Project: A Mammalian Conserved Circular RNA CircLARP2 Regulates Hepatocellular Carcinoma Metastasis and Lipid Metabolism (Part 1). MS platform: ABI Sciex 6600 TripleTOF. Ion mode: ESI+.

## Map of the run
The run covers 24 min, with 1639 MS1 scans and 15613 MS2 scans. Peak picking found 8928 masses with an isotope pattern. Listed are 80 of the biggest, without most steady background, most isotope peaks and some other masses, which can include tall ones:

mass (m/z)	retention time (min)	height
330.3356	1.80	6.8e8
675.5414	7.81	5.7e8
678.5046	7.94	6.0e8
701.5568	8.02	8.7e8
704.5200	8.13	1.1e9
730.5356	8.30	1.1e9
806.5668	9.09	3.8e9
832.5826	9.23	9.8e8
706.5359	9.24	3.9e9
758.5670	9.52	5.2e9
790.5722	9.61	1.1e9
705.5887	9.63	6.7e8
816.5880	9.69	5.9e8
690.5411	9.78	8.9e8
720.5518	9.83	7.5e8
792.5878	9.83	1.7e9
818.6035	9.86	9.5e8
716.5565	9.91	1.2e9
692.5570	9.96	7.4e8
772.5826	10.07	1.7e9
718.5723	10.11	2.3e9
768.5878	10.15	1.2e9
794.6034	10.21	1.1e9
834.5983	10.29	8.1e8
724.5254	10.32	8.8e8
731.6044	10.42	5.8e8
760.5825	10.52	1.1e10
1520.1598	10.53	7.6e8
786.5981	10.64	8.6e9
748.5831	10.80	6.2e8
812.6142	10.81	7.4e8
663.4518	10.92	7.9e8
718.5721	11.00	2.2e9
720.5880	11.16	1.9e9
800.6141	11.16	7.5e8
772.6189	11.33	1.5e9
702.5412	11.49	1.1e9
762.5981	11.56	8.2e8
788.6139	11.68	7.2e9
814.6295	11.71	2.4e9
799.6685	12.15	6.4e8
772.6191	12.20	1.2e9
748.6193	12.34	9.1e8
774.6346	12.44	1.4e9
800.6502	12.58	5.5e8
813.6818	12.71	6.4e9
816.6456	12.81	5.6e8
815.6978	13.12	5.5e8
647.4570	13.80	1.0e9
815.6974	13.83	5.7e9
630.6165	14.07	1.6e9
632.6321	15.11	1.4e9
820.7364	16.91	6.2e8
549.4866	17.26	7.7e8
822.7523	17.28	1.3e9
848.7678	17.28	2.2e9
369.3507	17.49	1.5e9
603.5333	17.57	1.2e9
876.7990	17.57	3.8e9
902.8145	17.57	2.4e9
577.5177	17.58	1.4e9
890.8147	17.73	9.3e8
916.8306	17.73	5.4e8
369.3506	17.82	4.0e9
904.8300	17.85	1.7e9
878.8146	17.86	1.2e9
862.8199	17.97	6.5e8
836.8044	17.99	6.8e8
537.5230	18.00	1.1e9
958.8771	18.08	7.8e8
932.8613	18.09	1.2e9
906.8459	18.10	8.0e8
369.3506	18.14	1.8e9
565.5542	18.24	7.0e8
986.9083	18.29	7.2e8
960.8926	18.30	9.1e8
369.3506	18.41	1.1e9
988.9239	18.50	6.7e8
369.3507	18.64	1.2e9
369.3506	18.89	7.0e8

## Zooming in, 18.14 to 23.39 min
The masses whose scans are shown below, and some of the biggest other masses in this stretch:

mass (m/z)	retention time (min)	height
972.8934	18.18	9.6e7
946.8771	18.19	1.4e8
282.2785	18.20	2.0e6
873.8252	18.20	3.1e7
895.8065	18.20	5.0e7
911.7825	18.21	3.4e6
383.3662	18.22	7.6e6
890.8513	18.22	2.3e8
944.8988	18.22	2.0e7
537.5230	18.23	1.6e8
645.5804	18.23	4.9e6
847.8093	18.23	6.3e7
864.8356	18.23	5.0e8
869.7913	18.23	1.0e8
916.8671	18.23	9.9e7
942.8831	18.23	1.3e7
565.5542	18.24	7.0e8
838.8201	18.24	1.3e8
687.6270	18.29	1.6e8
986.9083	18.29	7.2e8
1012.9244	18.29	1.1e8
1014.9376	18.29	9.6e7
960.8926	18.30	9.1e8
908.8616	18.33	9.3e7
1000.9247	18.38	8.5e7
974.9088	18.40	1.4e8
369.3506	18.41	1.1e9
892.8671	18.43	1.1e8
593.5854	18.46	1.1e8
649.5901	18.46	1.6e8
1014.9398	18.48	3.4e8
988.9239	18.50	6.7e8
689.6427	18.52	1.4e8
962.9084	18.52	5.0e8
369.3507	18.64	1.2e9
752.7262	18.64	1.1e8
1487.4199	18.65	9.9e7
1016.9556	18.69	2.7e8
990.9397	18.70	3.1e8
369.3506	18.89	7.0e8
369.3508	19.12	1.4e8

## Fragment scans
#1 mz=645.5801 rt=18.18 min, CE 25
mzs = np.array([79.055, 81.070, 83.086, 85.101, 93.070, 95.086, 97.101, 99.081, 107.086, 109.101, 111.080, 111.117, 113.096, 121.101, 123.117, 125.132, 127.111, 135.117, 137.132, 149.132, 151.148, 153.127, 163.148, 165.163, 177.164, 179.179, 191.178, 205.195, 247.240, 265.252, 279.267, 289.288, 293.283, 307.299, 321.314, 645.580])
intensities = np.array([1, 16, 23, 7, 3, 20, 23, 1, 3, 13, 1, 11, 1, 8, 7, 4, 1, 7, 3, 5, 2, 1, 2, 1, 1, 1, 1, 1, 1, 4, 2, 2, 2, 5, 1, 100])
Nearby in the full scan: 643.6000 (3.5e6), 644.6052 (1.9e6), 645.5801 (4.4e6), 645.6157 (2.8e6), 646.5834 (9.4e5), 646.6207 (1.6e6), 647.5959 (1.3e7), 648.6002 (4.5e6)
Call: Tentative composition C42H77O4+. Class: Glycerolipids.
Peak assignments: 645.580: C42H77O4+ (precursor) | 307.299: C21H39O+ | 177.164: C13H21+ | 165.163: C12H21+ | 163.148: C12H19+ | 151.148: C11H19+ | 149.132: C11H17+ | 137.132: C10H17+ | 135.117: C10H15+ | 127.111: C8H15O+ | 125.132: C9H17+ | 123.117: C9H15+ | 121.101: C9H13+ | 113.096: C7H13O+ | 111.117: C8H15+ | 111.080: C7H11O+ | 109.101: C8H13+ | 107.086: C8H11+ | 97.101: C7H13+ | 95.086: C7H11+ | 93.070: C7H9+ | 85.101: C6H13+ | 83.086: C6H11+ | 81.070: C6H9+ | 79.055: C6H7+

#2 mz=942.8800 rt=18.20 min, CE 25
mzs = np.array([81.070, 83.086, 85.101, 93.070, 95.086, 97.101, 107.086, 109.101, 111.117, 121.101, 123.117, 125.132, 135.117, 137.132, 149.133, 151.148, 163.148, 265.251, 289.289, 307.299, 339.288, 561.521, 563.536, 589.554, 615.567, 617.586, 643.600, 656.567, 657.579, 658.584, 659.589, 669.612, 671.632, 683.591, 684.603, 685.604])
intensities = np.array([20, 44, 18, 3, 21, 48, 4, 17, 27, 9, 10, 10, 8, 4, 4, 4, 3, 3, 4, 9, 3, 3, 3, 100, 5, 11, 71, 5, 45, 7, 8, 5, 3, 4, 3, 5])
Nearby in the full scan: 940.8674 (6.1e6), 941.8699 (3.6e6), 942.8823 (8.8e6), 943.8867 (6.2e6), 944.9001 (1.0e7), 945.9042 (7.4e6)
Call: C61H116NO5+; most likely C61H112O5 as [M+NH4]+. No structure assigned.
Peak assignments: 617.586: C41H77O3+ | 589.554: C39H73O3+ | 289.289: C21H37+ | 151.148: C11H19+ | 137.132: C10H17+ | 135.117: C10H15+ | 125.132: C9H17+ | 123.117: C9H15+ | 121.101: C9H13+ | 111.117: C8H15+ | 109.101: C8H13+ | 97.101: C7H13+ | 95.086: C7H11+ | 85.101: C6H13+ | 83.086: C6H11+ | 81.070: C6H9+

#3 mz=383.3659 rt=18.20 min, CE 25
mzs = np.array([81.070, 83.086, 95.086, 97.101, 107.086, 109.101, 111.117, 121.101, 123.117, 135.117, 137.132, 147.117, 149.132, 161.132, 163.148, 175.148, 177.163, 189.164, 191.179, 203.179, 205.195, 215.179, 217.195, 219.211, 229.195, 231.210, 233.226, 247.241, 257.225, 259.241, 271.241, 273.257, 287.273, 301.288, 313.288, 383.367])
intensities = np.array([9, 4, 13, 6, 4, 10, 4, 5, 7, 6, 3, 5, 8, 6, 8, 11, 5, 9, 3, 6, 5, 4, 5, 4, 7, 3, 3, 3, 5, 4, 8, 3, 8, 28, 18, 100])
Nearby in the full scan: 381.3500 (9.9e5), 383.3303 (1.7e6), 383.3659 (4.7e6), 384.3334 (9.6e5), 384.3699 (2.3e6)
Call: Ion formula C28H47+; adduct and structure open. Class: Steroids and steroid derivatives.
Peak assignments: 383.367: C28H47+ (precursor) | 313.288: C23H37+ (loss of C5H10) | 301.288: C22H37+ (loss of C6H10) | 287.273: C21H35+ (loss of C7H12) | 273.257: C20H33+ | 271.241: C20H31+ | 259.241: C19H31+ | 247.241: C18H31+ | 233.226: C17H29+ | 231.210: C17H27+ | 229.195: C17H25+ | 219.211: C16H27+ | 217.195: C16H25+ | 215.179: C16H23+ | 205.195: C15H25+ | 203.179: C15H23+ | 191.179: C14H23+ | 189.164: C14H21+ | 177.163: C13H21+ | 175.148: C13H19+ | 163.148: C12H19+ | 161.132: C12H17+ | 149.132: C11H17+ | 147.117: C11H15+ | 137.132: C10H17+ | 135.117: C10H15+ | 123.117: C9H15+ | 121.101: C9H13+ | 111.117: C8H15+ | 109.101: C8H13+ | 107.086: C8H11+ | 97.101: C7H13+ | 95.086: C7H11+ | 83.086: C6H11+ | 81.070: C6H9+

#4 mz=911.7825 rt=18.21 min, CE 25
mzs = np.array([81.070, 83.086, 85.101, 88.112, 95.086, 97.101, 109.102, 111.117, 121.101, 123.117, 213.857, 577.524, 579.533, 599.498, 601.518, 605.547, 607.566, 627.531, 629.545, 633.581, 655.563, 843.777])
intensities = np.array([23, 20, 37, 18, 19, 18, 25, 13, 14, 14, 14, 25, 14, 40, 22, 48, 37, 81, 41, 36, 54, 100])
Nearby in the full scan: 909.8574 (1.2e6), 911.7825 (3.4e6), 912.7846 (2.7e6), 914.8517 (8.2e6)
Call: Ion formula C57H108KO5+; adduct and structure open. This ion alone may not settle the call.

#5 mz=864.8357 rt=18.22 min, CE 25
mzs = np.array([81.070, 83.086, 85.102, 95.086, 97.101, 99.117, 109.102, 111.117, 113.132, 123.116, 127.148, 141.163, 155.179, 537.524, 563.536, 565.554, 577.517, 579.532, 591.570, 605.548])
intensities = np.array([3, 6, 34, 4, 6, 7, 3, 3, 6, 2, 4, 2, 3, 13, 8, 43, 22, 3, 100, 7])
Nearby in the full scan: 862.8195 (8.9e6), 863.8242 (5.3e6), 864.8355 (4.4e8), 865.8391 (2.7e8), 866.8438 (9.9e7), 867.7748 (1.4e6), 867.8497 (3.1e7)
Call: C55H110NO5+; most likely C55H106O5 as [M+NH4]+. No structure assigned.
Peak assignments: 591.570: C39H75O3+ | 565.554: C37H73O3+ | 537.524: C35H69O3+ | 113.132: C8H17+ | 99.117: C7H15+ | 97.101: C7H13+ | 95.086: C7H11+ | 85.102: C6H13+ | 83.086: C6H11+

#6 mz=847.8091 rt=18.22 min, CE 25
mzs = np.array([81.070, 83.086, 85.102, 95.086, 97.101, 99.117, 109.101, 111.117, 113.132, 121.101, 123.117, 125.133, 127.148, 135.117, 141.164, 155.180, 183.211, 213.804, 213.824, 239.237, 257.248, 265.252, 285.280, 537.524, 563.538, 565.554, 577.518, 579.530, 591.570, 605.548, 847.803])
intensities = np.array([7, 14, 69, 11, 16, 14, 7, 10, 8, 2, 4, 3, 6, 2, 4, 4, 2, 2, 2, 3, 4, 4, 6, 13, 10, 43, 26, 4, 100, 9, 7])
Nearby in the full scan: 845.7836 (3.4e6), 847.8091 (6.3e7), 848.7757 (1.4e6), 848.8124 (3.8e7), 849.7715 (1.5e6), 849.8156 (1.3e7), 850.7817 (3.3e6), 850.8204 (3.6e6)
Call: Appears at about the same time as scan 5, and the two masses fit one molecule, C55H106O5, as [M+NH4]+ there and [M+H]+ here. That would make the ion C55H107O5+.
Peak assignments: 847.803: C55H107O5+ (precursor) | 591.570: C39H75O3+ | 577.518: C37H69O4+ | 565.554: C37H73O3+ | 563.538: C37H71O3+ | 537.524: C35H69O3+ | 141.164: C10H21+ | 127.148: C9H19+ | 113.132: C8H17+ | 111.117: C8H15+ | 109.101: C8H13+ | 99.117: C7H15+ | 97.101: C7H13+ | 95.086: C7H11+ | 85.102: C6H13+ | 83.086: C6H11+ | 81.070: C6H9+

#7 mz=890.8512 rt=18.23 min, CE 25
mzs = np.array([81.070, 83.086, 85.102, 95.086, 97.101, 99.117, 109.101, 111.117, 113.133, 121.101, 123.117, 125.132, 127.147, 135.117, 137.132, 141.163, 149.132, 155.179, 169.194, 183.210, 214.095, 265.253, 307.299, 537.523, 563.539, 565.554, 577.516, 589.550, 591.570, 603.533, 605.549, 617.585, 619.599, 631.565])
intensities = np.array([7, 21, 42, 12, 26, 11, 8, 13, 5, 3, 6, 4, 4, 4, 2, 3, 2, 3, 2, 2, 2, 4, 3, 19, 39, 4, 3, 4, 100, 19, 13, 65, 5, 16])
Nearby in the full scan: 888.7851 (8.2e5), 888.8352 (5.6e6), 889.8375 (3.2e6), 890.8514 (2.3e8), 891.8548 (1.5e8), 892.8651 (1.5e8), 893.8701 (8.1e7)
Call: Tentative composition C57H112NO5+.
Peak assignments: 617.585: C41H77O3+ | 605.549: C39H73O4+ | 591.570: C39H75O3+ | 563.539: C37H71O3+ | 537.523: C35H69O3+ | 135.117: C10H15+ | 125.132: C9H17+ | 123.117: C9H15+ | 113.133: C8H17+ | 111.117: C8H15+ | 109.101: C8H13+ | 99.117: C7H15+ | 97.101: C7H13+ | 95.086: C7H11+ | 85.102: C6H13+ | 83.086: C6H11+ | 81.070: C6H9+

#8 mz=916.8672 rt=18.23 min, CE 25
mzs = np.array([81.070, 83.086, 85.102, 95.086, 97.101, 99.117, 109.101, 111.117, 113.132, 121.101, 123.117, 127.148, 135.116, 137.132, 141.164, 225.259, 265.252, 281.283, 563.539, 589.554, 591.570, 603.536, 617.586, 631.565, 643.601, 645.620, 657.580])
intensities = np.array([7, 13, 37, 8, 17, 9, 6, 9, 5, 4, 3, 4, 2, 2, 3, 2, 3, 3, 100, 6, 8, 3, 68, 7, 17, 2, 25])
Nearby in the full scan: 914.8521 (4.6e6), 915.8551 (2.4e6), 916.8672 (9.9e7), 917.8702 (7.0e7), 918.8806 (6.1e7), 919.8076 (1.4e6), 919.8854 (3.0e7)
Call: C59H114NO5+; most likely C59H110O5 as [M+NH4]+. No structure assigned.
Peak assignments: 643.601: C43H79O3+ | 631.565: C41H75O4+ | 617.586: C41H77O3+ | 591.570: C39H75O3+ | 589.554: C39H73O3+ | 563.539: C37H71O3+ | 113.132: C8H17+ | 111.117: C8H15+ | 109.101: C8H13+ | 99.117: C7H15+ | 97.101: C7H13+ | 95.086: C7H11+ | 85.102: C6H13+ | 83.086: C6H11+ | 81.070: C6H9+

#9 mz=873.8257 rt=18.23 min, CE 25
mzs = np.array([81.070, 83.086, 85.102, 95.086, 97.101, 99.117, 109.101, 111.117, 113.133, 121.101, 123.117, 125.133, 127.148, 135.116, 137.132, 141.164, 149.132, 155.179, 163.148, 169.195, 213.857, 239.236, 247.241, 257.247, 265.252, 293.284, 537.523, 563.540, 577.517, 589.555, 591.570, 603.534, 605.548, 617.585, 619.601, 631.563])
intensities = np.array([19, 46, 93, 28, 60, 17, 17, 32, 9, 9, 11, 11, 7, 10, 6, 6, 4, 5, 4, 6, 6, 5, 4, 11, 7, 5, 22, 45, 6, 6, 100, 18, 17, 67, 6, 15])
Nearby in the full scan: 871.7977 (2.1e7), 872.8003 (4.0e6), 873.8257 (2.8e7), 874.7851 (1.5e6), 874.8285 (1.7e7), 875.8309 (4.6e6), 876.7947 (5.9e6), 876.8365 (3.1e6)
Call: Comes out with scan 7, and together they fit one molecule, C57H108O5, as [M+NH4]+ there and [M+H]+ here. The ion is then C57H109O5+.
Peak assignments: 619.601: C41H79O3+ | 603.534: C39H71O4+ | 591.570: C39H75O3+ | 589.555: C39H73O3+ | 563.540: C37H71O3+ | 537.523: C35H69O3+ | 293.284: C20H37O+ | 265.252: C18H33O+ | 257.247: C16H33O2+ | 169.195: C12H25+ | 155.179: C11H23+ | 149.132: C11H17+ | 141.164: C10H21+ | 137.132: C10H17+ | 135.116: C10H15+ | 127.148: C9H19+ | 125.133: C9H17+ | 123.117: C9H15+ | 121.101: C9H13+ | 113.133: C8H17+ | 111.117: C8H15+ | 109.101: C8H13+ | 99.117: C7H15+ | 97.101: C7H13+ | 95.086: C7H11+ | 85.102: C6H13+ | 83.086: C6H11+ | 81.070: C6H9+

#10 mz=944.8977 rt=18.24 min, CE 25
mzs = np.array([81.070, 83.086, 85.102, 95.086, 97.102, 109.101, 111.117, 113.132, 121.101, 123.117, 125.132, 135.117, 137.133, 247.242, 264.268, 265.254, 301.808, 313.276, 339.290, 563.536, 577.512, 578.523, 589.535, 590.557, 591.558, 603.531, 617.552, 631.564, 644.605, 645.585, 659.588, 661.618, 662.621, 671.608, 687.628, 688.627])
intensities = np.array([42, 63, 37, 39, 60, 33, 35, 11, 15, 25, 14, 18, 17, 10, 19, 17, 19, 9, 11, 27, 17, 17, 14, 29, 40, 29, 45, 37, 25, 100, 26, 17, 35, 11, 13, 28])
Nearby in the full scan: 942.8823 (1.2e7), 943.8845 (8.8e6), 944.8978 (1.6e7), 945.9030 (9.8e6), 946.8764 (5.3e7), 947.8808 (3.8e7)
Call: Ion formula C61H118NO5+; adduct and structure open. Class: Glycerolipids. A better scan would help confirm this.
Peak assignments: 687.628: C45H83O4+ | 617.552: C40H73O4+ | 339.290: C21H39O3+ | 264.268: C18H34N+ | 247.242: C18H31+ | 137.133: C10H17+ | 135.117: C10H15+ | 125.132: C9H17+ | 123.117: C9H15+ | 121.101: C9H13+ | 113.132: C8H17+ | 111.117: C8H15+ | 109.101: C8H13+ | 97.102: C7H13+ | 95.086: C7H11+ | 85.102: C6H13+ | 83.086: C6H11+ | 81.070: C6H9+

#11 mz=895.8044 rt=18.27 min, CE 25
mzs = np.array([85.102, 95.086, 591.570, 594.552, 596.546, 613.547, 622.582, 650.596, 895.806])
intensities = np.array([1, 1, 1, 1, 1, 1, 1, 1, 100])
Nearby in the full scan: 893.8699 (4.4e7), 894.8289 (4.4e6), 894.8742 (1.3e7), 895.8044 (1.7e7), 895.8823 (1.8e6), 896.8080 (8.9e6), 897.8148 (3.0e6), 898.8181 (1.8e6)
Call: Elutes with scan 7, and the two masses fit one molecule, C57H108O5, as [M+NH4]+ there and [M+Na]+ here. That would make the ion C57H108NaO5+.

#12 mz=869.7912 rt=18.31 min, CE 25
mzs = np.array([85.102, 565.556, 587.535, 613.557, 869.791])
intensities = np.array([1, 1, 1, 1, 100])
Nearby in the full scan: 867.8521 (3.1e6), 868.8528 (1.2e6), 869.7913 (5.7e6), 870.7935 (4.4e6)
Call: Comes out with scan 5, and together they fit one molecule, C55H106O5, as [M+NH4]+ there and [M+Na]+ here. That would make the ion C55H106NaO5+.
Peak assignments: 869.791: C55H106NaO5+ (precursor) | 565.556: C37H73O3+ | 85.102: C6H13+

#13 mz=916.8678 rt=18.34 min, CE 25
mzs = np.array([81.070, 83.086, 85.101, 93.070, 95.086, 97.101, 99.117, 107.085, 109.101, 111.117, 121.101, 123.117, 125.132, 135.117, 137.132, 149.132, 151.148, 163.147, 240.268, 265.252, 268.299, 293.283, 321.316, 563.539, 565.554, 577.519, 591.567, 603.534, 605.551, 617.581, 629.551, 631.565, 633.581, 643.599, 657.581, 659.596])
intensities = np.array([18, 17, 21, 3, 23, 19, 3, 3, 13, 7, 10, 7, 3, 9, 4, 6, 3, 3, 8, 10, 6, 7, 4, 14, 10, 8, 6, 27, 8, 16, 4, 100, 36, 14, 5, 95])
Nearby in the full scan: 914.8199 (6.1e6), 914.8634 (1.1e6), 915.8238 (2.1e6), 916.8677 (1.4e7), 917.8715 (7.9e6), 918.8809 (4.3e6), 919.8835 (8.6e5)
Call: Tentative composition C59H114NO5+.
Peak assignments: 659.596: C43H79O4+ | 633.581: C41H77O4+ | 631.565: C41H75O4+ | 605.551: C39H73O4+ | 603.534: C39H71O4+ | 577.519: C37H69O4+ | 565.554: C37H73O3+ | 563.539: C37H71O3+ | 321.316: C22H41O+ | 268.299: C18H38N+ | 265.252: C18H33O+ | 240.268: C16H34N+ | 149.132: C11H17+ | 135.117: C10H15+ | 123.117: C9H15+ | 121.101: C9H13+ | 111.117: C8H15+ | 109.101: C8H13+ | 97.101: C7H13+ | 95.086: C7H11+ | 85.101: C6H13+ | 83.086: C6H11+ | 81.070: C6H9+

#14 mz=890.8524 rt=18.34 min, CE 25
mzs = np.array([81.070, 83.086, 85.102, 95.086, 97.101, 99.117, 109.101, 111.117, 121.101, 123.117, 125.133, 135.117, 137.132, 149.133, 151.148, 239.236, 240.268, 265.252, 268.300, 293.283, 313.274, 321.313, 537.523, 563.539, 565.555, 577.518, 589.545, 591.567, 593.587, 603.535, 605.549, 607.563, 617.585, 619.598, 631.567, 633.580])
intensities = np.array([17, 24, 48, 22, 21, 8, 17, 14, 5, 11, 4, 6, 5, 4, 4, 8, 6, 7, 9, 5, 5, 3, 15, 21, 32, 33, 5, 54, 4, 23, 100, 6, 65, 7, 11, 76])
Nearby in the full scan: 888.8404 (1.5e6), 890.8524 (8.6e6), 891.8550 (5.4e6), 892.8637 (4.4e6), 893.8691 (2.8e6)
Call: Tentative composition C57H112NO5+.
Peak assignments: 605.549: C39H73O4+ | 593.587: C39H77O3+ | 577.518: C37H69O4+ | 565.555: C37H73O3+ | 563.539: C37H71O3+ | 537.523: C35H69O3+ | 313.274: C19H37O3+ | 293.283: C20H37O+ | 268.300: C18H38N+ | 265.252: C18H33O+ | 240.268: C16H34N+ | 239.236: C16H31O+ | 137.132: C10H17+ | 135.117: C10H15+ | 125.133: C9H17+ | 123.117: C9H15+ | 121.101: C9H13+ | 111.117: C8H15+ | 109.101: C8H13+ | 99.117: C7H15+ | 97.101: C7H13+ | 95.086: C7H11+ | 85.102: C6H13+ | 83.086: C6H11+ | 81.070: C6H9+

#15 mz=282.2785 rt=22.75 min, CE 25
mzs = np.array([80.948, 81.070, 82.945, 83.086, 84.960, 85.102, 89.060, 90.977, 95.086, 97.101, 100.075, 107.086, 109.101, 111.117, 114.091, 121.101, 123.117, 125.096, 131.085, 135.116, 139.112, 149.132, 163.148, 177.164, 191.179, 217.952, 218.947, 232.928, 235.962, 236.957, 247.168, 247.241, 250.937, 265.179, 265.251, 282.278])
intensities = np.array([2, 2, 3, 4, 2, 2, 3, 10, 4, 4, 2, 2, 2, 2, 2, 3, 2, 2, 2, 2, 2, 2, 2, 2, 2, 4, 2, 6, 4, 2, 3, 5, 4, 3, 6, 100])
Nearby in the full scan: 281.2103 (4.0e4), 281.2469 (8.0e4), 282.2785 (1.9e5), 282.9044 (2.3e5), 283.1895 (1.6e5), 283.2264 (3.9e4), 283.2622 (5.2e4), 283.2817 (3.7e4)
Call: Ion formula C18H36NO+; adduct and structure open.

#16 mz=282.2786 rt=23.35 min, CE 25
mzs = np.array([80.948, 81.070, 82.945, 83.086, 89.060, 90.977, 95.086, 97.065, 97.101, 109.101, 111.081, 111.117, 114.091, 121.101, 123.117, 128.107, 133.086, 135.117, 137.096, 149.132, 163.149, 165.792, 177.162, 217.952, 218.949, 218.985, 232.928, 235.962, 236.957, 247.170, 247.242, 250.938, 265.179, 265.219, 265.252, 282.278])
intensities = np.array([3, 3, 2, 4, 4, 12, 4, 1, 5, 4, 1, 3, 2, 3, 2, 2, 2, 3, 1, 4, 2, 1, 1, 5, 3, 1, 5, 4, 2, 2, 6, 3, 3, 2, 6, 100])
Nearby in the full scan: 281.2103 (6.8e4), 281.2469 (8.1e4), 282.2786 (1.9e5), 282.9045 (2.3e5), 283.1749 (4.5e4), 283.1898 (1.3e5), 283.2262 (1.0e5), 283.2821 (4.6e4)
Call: Ion formula C18H36NO+; adduct and structure open.

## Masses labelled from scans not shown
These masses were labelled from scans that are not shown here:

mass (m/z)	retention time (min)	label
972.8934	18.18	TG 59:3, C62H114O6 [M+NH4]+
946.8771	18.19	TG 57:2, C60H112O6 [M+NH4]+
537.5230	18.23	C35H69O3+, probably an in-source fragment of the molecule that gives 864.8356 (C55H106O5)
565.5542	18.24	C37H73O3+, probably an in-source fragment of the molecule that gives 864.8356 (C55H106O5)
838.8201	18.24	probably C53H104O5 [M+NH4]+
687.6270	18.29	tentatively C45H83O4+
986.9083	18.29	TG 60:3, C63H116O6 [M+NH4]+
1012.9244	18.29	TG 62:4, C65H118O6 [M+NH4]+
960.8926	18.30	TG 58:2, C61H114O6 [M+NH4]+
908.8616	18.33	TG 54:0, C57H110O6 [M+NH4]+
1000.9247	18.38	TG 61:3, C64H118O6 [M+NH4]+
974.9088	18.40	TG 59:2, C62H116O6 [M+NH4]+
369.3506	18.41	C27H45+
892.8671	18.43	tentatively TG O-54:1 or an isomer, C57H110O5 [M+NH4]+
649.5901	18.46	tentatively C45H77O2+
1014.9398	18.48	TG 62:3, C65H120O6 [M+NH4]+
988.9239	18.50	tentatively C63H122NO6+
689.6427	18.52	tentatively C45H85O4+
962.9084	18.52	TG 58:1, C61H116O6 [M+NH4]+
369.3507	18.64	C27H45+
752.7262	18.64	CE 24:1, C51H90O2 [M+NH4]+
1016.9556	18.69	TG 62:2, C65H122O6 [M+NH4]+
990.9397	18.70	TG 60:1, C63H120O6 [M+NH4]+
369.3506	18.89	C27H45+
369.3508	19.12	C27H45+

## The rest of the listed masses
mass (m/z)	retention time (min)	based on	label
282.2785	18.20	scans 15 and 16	probably C18H36NO+
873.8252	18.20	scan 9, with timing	probably [M+H]+ of the molecule that gives 890.8513 (tentatively C57H108O5)
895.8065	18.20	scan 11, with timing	probably [M+Na]+ of the molecule that gives 890.8513 (tentatively C57H108O5)
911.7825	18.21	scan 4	probably C57H108KO5+
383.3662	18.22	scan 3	C28H47+
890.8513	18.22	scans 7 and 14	tentatively C57H112NO5+, which with 873.8252 and 895.8065 fits [M+NH4]+ of C57H108O5
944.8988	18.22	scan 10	probably C61H118NO5+
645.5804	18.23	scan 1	tentatively C42H77O4+
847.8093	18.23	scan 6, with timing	probably [M+H]+ of the molecule that gives 864.8356 (C55H106O5)
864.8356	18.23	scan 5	probably C55H106O5 [M+NH4]+
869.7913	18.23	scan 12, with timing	probably [M+Na]+ of the molecule that gives 864.8356 (C55H106O5)
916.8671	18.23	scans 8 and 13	probably C59H110O5 [M+NH4]+
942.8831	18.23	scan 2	probably C61H112O5 [M+NH4]+
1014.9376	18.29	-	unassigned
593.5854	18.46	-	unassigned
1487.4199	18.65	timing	probably [2M+NH4]+ of the molecule that gives 752.7262 (CE 24:1)

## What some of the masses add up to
- At 18.22 min, 3 masses probably come from one molecule, C57H108O5: 890.8513 [M+NH4]+, 873.8252 [M+H]+ and 895.8065 [M+Na]+.
- At 18.23 min, 5 masses probably come from one molecule, C55H106O5: 864.8356 [M+NH4]+, 847.8093 [M+H]+, 869.7913 [M+Na]+, 537.5230 fragment and 565.5542 fragment.
- At 18.64 min, 2 masses probably come from one molecule, CE 24:1 (C51H90O2): 752.7262 [M+NH4]+ and 1487.4199 [2M+NH4]+.